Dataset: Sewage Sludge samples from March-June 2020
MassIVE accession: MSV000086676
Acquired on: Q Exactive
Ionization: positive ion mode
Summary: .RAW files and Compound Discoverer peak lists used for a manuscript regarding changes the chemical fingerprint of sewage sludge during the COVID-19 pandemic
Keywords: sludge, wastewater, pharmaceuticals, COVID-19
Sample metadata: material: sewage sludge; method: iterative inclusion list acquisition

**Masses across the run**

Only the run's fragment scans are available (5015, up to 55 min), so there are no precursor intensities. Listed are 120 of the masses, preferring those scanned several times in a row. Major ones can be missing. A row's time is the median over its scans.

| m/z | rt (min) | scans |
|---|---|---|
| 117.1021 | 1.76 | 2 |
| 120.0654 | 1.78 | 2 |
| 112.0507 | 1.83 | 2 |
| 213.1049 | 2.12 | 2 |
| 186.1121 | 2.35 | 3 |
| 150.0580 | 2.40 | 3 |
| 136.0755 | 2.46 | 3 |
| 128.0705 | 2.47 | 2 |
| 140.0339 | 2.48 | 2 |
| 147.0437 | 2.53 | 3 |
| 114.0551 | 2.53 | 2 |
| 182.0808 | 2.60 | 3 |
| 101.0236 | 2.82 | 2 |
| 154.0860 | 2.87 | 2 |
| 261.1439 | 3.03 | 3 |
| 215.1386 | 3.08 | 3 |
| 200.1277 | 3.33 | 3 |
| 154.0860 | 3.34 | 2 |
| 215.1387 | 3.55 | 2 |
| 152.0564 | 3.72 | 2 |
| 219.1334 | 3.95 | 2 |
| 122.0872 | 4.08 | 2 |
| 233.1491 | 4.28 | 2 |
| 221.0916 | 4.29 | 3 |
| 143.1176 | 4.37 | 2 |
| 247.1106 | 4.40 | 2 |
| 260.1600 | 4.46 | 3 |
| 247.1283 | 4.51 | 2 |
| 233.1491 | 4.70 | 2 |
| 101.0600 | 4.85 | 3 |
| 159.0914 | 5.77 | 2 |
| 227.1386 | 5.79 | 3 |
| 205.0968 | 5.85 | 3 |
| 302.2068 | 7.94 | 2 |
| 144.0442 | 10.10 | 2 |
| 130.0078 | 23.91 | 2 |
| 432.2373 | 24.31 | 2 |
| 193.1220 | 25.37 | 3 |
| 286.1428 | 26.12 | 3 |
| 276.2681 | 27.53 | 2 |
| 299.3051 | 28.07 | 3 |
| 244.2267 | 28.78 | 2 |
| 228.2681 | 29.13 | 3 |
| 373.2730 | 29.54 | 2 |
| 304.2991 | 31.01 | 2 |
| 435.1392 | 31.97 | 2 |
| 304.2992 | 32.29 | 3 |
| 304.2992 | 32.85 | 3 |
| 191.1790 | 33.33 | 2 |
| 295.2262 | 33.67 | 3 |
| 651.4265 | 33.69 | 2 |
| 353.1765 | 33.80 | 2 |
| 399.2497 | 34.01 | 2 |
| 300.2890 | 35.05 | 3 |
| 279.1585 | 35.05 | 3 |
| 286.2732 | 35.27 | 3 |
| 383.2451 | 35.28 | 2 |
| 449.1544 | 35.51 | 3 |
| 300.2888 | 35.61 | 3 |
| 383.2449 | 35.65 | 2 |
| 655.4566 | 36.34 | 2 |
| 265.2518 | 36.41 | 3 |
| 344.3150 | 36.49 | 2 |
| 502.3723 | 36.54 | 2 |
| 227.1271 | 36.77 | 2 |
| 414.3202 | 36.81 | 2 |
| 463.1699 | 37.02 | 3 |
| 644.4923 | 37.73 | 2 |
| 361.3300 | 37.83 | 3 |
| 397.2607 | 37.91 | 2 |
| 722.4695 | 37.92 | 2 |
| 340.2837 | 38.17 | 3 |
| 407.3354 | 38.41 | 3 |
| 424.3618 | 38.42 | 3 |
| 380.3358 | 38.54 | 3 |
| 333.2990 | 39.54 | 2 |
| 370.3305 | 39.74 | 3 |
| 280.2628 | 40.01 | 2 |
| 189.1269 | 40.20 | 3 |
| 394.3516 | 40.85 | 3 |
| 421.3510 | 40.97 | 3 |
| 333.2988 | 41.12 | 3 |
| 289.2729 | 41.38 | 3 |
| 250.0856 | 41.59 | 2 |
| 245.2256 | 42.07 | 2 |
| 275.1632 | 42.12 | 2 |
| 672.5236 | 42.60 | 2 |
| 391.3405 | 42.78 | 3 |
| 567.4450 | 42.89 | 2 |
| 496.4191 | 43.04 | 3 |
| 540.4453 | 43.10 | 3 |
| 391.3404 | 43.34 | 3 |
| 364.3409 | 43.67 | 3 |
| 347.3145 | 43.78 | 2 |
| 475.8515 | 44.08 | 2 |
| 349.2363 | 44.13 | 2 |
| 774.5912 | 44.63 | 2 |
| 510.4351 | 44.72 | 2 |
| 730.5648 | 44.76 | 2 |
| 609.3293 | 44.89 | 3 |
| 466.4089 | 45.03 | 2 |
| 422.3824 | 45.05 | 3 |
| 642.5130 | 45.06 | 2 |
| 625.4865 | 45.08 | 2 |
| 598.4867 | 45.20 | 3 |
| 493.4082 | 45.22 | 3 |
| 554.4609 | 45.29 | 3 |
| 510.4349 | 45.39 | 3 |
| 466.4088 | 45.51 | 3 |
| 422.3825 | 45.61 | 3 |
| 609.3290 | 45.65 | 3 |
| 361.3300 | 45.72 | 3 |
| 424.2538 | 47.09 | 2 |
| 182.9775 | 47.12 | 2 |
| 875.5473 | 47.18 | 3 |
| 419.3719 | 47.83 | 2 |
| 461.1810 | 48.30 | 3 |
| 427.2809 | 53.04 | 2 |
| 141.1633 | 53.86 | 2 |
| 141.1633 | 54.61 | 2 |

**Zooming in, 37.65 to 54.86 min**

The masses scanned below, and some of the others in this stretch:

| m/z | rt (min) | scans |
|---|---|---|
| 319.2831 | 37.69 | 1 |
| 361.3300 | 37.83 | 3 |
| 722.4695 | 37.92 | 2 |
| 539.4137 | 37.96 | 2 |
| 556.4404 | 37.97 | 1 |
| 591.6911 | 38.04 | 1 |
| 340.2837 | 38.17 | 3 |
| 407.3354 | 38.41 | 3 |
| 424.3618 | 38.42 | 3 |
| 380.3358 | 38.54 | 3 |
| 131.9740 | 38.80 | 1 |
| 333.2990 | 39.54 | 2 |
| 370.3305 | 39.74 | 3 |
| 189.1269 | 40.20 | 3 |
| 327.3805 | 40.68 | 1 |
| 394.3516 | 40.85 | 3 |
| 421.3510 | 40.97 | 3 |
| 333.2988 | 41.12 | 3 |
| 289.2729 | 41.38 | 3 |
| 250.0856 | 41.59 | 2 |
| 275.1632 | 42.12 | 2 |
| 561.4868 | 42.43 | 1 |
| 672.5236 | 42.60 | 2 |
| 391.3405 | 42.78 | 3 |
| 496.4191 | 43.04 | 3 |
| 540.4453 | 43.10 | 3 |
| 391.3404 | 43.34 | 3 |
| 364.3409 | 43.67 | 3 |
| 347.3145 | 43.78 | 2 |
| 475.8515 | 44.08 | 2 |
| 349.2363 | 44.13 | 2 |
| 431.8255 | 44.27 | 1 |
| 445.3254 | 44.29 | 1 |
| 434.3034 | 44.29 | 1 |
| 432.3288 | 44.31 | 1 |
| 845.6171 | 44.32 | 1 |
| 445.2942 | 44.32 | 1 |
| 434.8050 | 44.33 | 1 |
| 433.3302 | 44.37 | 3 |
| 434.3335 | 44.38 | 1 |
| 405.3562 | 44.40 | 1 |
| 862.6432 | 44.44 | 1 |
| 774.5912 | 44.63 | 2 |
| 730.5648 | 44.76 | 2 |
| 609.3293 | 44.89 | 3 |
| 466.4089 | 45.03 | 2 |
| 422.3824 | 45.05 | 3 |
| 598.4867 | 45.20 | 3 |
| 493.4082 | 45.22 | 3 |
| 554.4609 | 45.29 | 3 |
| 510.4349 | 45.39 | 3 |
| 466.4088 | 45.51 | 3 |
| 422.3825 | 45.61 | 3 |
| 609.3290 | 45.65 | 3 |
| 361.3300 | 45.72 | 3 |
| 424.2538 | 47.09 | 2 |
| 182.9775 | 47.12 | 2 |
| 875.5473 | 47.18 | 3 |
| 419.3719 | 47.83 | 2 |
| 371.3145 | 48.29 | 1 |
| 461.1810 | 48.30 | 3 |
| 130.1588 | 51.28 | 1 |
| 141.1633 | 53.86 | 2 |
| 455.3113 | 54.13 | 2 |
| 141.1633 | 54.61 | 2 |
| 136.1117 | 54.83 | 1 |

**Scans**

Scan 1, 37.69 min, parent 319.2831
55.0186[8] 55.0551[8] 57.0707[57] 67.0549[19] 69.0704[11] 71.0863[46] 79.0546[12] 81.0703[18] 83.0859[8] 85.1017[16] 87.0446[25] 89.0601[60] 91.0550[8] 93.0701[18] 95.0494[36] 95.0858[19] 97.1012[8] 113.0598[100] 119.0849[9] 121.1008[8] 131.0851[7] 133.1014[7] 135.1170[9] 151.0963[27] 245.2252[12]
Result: C18H39O4+; most likely C18H38O4 as [M+H]+. No structure assigned. Estimated probability 0.94. Class: Organooxygen compounds.
Fragment ions:
  151.0963 = C6H15O4+
  135.1170 = C10H15+
  133.1014 = C10H13+
  121.1008 = C9H13+
  119.0849 = C9H11+
  113.0598 = C6H9O2+
  97.1012 = C7H13+
  95.0858 = C7H11+
  95.0494 = C6H7O+
  93.0701 = C7H9+
  91.0550 = C7H7+
  87.0446 = C4H7O2+
  85.1017 = C6H13+
  83.0859 = C6H11+
  81.0703 = C6H9+
  79.0546 = C6H7+
  71.0863 = C5H11+
  69.0704 = C5H9+
  67.0549 = C5H7+
  57.0707 = C4H9+
  55.0551 = C4H7+
  55.0186 = C3H3O+

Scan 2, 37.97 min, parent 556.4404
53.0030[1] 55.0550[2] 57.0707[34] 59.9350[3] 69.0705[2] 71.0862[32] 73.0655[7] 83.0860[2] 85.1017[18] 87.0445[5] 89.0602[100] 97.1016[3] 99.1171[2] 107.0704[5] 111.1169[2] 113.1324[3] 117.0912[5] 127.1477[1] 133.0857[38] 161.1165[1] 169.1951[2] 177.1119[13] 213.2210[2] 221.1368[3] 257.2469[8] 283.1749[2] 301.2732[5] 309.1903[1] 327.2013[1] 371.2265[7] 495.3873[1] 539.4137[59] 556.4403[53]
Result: C28H62NO9+; most likely C28H58O9 as [M+NH4]+. No structure assigned. Estimated probability 0.96. Class: Organooxygen compounds.
Fragment ions:
  556.4403 = precursor
  177.1119 = C8H17O4+
  133.0857 = C6H13O3+
  117.0912 = C6H13O2+
  107.0704 = C4H11O3+
  89.0602 = C4H9O2+
  87.0445 = C4H7O2+
  85.1017 = C6H13+
  73.0655 = C4H9O+
  71.0862 = C5H11+
  57.0707 = C4H9+
Structure candidates for C28H58O9 [M+NH4]+, most likely first:
  0.53 Octaethylene glycol monododecyl ether, CCCCCCCCCCCCOCCOCCOCCOCCOCCOCCOCCOCCO
  0.47 something else

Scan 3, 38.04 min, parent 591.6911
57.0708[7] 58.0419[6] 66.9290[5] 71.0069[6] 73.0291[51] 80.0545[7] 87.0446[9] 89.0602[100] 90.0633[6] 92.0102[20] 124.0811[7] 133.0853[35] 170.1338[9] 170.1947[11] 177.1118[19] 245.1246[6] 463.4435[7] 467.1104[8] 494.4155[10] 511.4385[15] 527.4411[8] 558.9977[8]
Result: Fragments with one fitting formula: 89.0602 C4H9O2+, 87.0446 C4H7O2+. Often a marker: 89.0602 (polyethylene glycol unit); isomers are possible. No confident formula. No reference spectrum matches.

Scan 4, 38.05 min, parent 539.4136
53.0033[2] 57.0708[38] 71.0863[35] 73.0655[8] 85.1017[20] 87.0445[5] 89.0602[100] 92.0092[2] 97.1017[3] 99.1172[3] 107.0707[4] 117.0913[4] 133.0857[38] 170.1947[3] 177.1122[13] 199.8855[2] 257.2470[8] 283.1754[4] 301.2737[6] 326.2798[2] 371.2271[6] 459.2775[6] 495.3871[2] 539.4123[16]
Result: Comes out with scan 2, and together they fit one molecule, C28H58O9, as [M+NH4]+ there and [M+H]+ here. Likely Octaethylene glycol monododecyl ether, CCCCCCCCCCCCOCCOCCOCCOCCOCCOCCOCCOCCO or a close isomer (C28H58O9, [M+H]+). Estimated probability 0.71. Class: Organooxygen compounds.
Fragment ions:
  539.4123 = precursor
  371.2271 = C16H35O9+
  301.2737 = C18H37O3+
  283.1754 = C12H27O7+
  257.2470 = C16H33O2+
  177.1122 = C8H17O4+
  133.0857 = C6H13O3+
  117.0913 = C6H13O2+
  89.0602 = C4H9O2+
  87.0445 = C4H7O2+
  85.1017 = C6H13+
  73.0655 = C4H9O+
  71.0863 = C5H11+
  57.0708 = C4H9+

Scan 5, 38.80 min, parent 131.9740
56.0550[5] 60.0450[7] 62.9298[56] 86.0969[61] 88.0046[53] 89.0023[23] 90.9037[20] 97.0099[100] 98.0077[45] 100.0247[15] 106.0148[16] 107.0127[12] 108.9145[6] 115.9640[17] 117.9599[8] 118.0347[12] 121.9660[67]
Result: No confident formula. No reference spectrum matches.

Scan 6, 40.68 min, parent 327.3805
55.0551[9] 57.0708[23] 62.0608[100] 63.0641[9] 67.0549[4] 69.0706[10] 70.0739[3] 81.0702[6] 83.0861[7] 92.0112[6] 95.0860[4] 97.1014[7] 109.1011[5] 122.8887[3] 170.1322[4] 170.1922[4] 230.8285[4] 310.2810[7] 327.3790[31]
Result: Fragments with one fitting formula: 97.1014 C7H13+, 83.0861 C6H11+, 81.0702 C6H9+. No confident formula. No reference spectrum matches.

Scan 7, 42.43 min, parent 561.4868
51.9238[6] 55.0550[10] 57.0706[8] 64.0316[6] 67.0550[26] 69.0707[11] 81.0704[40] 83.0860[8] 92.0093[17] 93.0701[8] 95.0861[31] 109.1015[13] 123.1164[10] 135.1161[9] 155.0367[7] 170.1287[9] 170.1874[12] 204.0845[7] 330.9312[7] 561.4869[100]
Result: Best ion formula, uncertain: C36H65O4+. Estimated probability 0.76.
Fragment ions:
  561.4869 = precursor
  135.1161 = C10H15+
  123.1164 = C9H15+
  109.1015 = C8H13+
  95.0861 = C7H11+
  93.0701 = C7H9+
  83.0860 = C6H11+
  81.0704 = C6H9+
  69.0707 = C5H9+
  67.0550 = C5H7+
  64.0316 = C5H4+•
  57.0706 = C4H9+
  55.0550 = C4H7+

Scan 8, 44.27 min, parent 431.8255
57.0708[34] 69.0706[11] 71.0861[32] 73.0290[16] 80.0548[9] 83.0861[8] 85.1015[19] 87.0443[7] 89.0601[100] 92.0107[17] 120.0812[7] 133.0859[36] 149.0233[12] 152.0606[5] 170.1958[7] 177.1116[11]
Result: Fragments with one fitting formula: 149.0233 C8H5O3+, 133.0859 C6H13O3+, 120.0812 C8H10N+, 89.0601 C4H9O2+, 87.0443 C4H7O2+, 85.1015 C6H13+, 83.0861 C6H11+, 73.0290 C3H5O2+, 71.0861 C5H11+. Often a marker: 133.0859 (polyethylene glycol unit), 89.0601 (polyethylene glycol unit); isomers are possible. No confident formula. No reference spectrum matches.

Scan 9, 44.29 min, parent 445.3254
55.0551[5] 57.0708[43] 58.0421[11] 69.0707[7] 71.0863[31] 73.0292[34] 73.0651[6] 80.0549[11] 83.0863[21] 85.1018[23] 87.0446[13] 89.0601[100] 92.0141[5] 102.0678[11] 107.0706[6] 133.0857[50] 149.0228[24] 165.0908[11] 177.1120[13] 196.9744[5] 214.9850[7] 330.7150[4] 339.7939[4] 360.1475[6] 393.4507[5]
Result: Fragments with one fitting formula: 133.0857 C6H13O3+, 107.0706 C4H11O3+, 89.0601 C4H9O2+, 87.0446 C4H7O2+, 85.1018 C6H13+, 73.0651 C4H9O+. Often a marker: 133.0857 (polyethylene glycol unit), 89.0601 (polyethylene glycol unit); isomers are possible. No confident formula. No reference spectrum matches.

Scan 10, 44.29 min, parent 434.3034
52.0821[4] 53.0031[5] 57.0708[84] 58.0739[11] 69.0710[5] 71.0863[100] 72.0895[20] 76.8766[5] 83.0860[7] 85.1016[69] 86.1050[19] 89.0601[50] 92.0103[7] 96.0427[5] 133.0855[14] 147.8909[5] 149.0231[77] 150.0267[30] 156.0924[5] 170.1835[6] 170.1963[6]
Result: Fragments with one fitting formula: 149.0231 C8H5O3+, 89.0601 C4H9O2+, 85.1016 C6H13+, 83.0860 C6H11+. Often a marker: 149.0231 (phthalate), 89.0601 (polyethylene glycol unit); isomers are possible. No confident formula. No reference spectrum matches.

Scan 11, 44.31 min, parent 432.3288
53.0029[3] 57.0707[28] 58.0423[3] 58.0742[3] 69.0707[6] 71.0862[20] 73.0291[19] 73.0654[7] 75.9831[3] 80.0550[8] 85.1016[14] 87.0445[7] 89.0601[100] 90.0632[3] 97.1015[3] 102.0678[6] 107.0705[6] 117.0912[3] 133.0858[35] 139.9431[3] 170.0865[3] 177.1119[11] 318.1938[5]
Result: Best ion formula, uncertain: C21H47NNaO6+. This ion alone may not settle the call. Estimated probability 0.66.
Fragment ions:
  107.0705 = C4H11O3+
  87.0445 = C4H7O2+
  85.1016 = C6H13+
  73.0654 = C4H9O+
  73.0291 = C3H5O2+
  71.0862 = C5H11+
  69.0707 = C5H9+
  57.0707 = C4H9+

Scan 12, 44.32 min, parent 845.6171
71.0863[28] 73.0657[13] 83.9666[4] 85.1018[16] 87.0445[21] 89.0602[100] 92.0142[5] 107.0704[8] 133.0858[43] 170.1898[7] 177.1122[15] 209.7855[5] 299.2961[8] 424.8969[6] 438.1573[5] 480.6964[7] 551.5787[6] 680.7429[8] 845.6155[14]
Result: Tentatively CCCCCCCCCCCCCCCOCCOCCOCCOCCOCCOCCOCCOCCOCCOCCOCCOCCOCCOCCO or a related isomer (C43H88O15, [M+H]+). Estimated probability 0.53. Class: Organooxygen compounds.
Fragment ions:
  845.6155 = precursor
  551.5787 = C37H75O2+
  177.1122 = C8H17O4+
  133.0858 = C6H13O3+
  107.0704 = C4H11O3+
  89.0602 = C4H9O2+
  87.0445 = C4H7O2+
  85.1018 = C6H13+
  73.0657 = C4H9O+
  71.0863 = C5H11+

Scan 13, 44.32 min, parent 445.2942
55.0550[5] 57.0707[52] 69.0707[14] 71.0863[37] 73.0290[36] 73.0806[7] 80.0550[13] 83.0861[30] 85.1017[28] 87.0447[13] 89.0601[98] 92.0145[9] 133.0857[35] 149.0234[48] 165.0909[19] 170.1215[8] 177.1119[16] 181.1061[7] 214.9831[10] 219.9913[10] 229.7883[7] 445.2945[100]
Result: Best ion formula, uncertain: C27H41O5+. The call may need more than this one scan. Estimated probability 0.70.
Fragment ions:
  445.2945 = precursor
  165.0909 = C10H13O2+
  149.0234 = C8H5O3+
  87.0447 = C4H7O2+
  85.1017 = C6H13+
  83.0861 = C6H11+
  73.0290 = C3H5O2+
  71.0863 = C5H11+
  69.0707 = C5H9+
  57.0707 = C4H9+
  55.0550 = C4H7+

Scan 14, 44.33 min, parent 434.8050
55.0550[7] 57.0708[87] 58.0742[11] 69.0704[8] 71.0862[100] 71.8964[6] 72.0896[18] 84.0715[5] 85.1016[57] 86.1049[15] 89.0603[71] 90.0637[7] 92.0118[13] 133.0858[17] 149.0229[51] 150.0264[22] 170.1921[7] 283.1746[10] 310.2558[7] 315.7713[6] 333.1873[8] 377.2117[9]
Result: Fragments with one fitting formula: 133.0858 C6H13O3+, 89.0603 C4H9O2+, 85.1016 C6H13+, 69.0704 C5H9+. Often a marker: 133.0858 (polyethylene glycol unit), 89.0603 (polyethylene glycol unit); isomers are possible. No confident formula. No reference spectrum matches.

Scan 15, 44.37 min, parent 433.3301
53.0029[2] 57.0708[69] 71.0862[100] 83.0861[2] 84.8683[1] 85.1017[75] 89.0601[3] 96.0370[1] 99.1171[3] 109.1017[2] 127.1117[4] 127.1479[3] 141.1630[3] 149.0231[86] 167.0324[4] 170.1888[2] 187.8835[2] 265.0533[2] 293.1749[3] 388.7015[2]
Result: C27H45O4+; most likely C27H44O4 as [M+H]+. No structure assigned. Estimated probability 0.92. Class: Benzene and substituted derivatives.
Fragment ions:
  149.0231 = C8H5O3+
  127.1117 = C8H15O+
  85.1017 = C6H13+
  71.0862 = C5H11+
  57.0708 = C4H9+
Structure candidates for C27H44O4 [M+H]+, most likely first:
  0.14 CC(C)CCCCCCCOC(=O)c1ccccc1C(=O)OCCCCCCC(C)C
  0.09 2-O-decyl 1-O-nonyl benzene-1,2-dicarboxylate, CCCCCCCCCCOC(=O)c1ccccc1C(=O)OCCCCCCCCC
  0.77 something else

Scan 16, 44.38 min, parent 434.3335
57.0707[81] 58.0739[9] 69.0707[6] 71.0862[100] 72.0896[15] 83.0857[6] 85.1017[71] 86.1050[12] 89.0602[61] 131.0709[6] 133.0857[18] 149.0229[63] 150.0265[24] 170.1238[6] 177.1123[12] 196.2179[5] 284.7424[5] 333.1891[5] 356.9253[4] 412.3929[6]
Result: Tentatively 2-O-(8-methylnonyl) 1-O-nonyl benzene-1,2-dicarboxylate, CCCCCCCCCOC(=O)c1ccccc1C(=O)OCCCCCCCC(C)C or a related isomer (C27H44O4, [M+H]+). Estimated probability 0.52. Class: Benzene and substituted derivatives. The selected precursor is its M+1 isotope peak.

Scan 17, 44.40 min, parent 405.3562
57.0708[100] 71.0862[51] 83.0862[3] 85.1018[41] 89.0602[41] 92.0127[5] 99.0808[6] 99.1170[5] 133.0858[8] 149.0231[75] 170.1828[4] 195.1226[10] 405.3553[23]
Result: Tentatively 2-[2-[2-(2-pentadecoxyethoxy)ethoxy]ethoxy]ethanol, CCCCCCCCCCCCCCCOCCOCCOCCOCCO or a related isomer (C23H48O5, [M+H]+). Estimated probability 0.62. Class: Organooxygen compounds.
Fragment ions:
  405.3553 = precursor
  195.1226 = C8H19O5+
  99.1170 = C7H15+
  99.0808 = C6H11O+
  85.1018 = C6H13+
  71.0862 = C5H11+
  57.0708 = C4H9+

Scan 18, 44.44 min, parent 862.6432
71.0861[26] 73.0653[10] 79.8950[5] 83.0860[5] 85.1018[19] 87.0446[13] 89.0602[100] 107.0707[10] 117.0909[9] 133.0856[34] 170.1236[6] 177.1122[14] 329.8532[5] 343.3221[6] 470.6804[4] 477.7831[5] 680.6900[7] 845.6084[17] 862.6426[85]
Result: Tentatively CCCCCCCCCCCCCCCOCCOCCOCCOCCOCCOCCOCCOCCOCCOCCOCCOCCOCCOCCO or a related isomer (C43H88O15, [M+NH4]+). Estimated probability 0.54. Class: Organooxygen compounds.
Fragment ions:
  862.6426 = precursor
  343.3221 = C21H43O3+
  177.1122 = C8H17O4+
  133.0856 = C6H13O3+
  117.0909 = C6H13O2+
  107.0707 = C4H11O3+
  89.0602 = C4H9O2+
  87.0446 = C4H7O2+
  85.1018 = C6H13+
  83.0860 = C6H11+
  73.0653 = C4H9O+
  71.0861 = C5H11+

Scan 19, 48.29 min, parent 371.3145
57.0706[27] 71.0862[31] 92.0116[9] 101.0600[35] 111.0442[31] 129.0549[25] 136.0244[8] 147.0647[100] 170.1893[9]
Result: [M+H]+ of C22H42O4, probably Di(2-ethylhexyl) adipate, CCCCC(CC)COC(=O)CCCCC(=O)OCC(CC)CCCC. Estimated probability 0.87. Class: Fatty Acyls.
Fragment ions:
  147.0647 = C6H11O4+
  129.0549 = C6H9O3+
  111.0442 = C6H7O2+
  101.0600 = C5H9O2+
  71.0862 = C5H11+
  57.0706 = C4H9+ (*CCCC)
Structure candidates for C22H42O4 [M+H]+, most likely first:
  0.87 Di(2-ethylhexyl) adipate, CCCCC(CC)COC(=O)CCCCC(=O)OCC(CC)CCCC
  0.13 something else

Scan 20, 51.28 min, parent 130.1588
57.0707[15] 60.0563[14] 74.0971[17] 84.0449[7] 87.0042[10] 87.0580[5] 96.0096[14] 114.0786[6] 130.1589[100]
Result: The ion is C8H20N+.

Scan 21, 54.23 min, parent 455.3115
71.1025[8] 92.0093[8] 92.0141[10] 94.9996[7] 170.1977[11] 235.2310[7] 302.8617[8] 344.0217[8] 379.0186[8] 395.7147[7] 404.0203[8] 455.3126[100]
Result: The ion is C27H44NaO4+. This ion alone may not settle the call.

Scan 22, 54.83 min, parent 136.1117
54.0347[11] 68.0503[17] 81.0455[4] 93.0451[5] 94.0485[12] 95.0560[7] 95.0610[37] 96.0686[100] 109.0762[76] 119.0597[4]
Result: Best ion formula, uncertain: C9H14N+.

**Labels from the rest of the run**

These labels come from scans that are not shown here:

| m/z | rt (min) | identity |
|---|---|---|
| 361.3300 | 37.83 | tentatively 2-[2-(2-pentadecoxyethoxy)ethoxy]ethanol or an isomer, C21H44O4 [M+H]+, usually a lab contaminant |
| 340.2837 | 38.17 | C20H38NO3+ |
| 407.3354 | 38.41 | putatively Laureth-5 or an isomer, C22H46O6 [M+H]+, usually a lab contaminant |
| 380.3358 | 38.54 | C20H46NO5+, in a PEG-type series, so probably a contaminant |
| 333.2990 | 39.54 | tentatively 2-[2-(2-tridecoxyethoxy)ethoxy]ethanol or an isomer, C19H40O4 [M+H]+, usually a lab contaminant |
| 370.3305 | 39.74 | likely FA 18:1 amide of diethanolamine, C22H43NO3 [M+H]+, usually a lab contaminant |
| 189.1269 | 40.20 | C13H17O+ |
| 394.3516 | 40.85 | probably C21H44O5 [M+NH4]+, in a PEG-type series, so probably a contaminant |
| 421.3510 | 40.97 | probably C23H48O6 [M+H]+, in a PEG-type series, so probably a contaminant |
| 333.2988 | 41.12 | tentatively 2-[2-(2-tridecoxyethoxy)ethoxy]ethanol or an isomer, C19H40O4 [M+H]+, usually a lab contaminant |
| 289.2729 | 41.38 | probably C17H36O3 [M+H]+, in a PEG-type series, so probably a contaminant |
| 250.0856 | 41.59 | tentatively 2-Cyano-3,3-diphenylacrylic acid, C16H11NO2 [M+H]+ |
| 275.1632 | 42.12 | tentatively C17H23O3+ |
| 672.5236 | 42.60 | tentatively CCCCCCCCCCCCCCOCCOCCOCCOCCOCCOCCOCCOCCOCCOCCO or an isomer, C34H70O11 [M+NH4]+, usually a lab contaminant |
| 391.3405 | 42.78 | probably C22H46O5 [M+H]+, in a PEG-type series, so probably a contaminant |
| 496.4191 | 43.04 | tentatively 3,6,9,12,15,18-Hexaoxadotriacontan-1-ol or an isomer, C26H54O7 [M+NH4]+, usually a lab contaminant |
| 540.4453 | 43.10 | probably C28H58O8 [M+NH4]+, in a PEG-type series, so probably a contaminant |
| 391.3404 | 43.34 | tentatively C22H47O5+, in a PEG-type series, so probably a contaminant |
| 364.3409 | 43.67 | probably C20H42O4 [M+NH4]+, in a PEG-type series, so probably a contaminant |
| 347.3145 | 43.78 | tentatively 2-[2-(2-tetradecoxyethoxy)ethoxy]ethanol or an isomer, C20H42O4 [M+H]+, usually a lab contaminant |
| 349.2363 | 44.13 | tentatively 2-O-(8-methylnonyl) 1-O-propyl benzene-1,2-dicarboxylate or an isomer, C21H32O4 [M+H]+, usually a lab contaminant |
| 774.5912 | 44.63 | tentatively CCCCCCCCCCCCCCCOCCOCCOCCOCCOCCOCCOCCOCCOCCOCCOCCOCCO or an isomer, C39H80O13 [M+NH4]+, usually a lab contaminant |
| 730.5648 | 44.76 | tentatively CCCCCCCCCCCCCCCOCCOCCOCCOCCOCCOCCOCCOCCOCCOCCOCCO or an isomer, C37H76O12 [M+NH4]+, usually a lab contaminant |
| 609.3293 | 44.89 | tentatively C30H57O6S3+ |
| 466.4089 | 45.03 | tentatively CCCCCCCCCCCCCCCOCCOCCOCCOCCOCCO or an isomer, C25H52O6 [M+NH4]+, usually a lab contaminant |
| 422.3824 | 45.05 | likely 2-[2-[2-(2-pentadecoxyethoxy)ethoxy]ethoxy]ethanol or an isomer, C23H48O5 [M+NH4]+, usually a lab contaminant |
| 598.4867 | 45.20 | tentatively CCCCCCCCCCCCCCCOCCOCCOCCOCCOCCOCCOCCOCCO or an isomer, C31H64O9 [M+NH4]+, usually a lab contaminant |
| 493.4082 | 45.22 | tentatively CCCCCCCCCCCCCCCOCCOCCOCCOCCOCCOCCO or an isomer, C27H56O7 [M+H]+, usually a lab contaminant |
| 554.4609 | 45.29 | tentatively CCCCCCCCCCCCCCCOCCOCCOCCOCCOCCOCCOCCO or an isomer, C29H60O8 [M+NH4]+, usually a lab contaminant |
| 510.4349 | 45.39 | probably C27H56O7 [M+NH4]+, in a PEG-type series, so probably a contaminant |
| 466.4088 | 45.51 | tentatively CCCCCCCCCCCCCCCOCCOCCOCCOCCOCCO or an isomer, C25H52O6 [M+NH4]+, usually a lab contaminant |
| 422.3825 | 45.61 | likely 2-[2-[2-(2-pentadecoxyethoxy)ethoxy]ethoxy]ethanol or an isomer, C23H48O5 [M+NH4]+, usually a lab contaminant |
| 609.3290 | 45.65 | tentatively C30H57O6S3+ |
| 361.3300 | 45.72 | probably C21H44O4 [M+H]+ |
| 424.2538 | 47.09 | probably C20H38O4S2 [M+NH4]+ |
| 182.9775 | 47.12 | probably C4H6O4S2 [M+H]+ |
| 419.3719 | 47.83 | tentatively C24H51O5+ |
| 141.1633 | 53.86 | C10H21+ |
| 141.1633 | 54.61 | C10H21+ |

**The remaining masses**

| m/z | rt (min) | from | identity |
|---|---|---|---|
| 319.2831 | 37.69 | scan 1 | probably C18H38O4 [M+H]+, in a PEG-type series, so probably a contaminant |
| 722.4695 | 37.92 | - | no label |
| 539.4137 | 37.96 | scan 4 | likely Octaethylene glycol monododecyl ether or an isomer, C28H58O9 [M+H]+, usually a lab contaminant |
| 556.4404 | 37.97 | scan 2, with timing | probably [M+NH4]+ of the molecule that gives 539.4137 (likely Octaethylene glycol monododecyl ether or an isomer), usually a lab contaminant |
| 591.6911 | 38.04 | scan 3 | no label |
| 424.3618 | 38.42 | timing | probably [M+NH4]+ of the molecule that gives 407.3354 (putatively Laureth-5 or an isomer), usually a lab contaminant |
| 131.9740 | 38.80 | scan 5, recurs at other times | no label (perhaps background, or a peak's tail) |
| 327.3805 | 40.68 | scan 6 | no label |
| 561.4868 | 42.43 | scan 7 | tentatively C36H65O4+ |
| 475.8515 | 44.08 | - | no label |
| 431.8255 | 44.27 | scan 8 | no label |
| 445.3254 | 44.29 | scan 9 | no label |
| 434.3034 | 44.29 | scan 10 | no label |
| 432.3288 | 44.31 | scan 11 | tentatively C21H47NNaO6+ |
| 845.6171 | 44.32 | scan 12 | tentatively CCCCCCCCCCCCCCCOCCOCCOCCOCCOCCOCCOCCOCCOCCOCCOCCOCCOCCOCCO or an isomer, C43H88O15 [M+H]+, usually a lab contaminant |
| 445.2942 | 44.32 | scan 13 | tentatively C27H41O5+ |
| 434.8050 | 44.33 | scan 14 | no label |
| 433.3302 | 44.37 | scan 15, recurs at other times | probably C27H44O4 [M+H]+ (perhaps background, or a peak's tail) |
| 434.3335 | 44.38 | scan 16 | perhaps an isotope peak of C27H45O4+ |
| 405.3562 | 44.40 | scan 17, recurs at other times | tentatively 2-[2-[2-(2-pentadecoxyethoxy)ethoxy]ethoxy]ethanol or an isomer, C23H48O5 [M+H]+, usually a lab contaminant (perhaps background, or a peak's tail) |
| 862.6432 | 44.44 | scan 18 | tentatively CCCCCCCCCCCCCCCOCCOCCOCCOCCOCCOCCOCCOCCOCCOCCOCCOCCOCCOCCO or an isomer, C43H88O15 [M+NH4]+, usually a lab contaminant |
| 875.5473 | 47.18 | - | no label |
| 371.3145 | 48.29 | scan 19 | likely Di(2-ethylhexyl) adipate, C22H42O4 [M+H]+, usually a lab contaminant |
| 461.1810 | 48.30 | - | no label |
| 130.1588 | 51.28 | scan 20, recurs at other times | probably C8H20N+ (perhaps background, or a peak's tail) |
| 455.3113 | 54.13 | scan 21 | probably C27H44NaO4+ |
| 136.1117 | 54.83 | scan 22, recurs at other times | tentatively C9H14N+ (perhaps background, or a peak's tail) |

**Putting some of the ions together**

- At 37.96 min, 2 masses probably come from one molecule, likely Octaethylene glycol monododecyl ether or an isomer (C28H58O9), usually a lab contaminant: 539.4137 [M+H]+ and 556.4404 [M+NH4]+.
- At 38.41 min, 2 masses probably come from one molecule, putatively Laureth-5 or an isomer (C22H46O6), usually a lab contaminant: 407.3354 [M+H]+ and 424.3618 [M+NH4]+.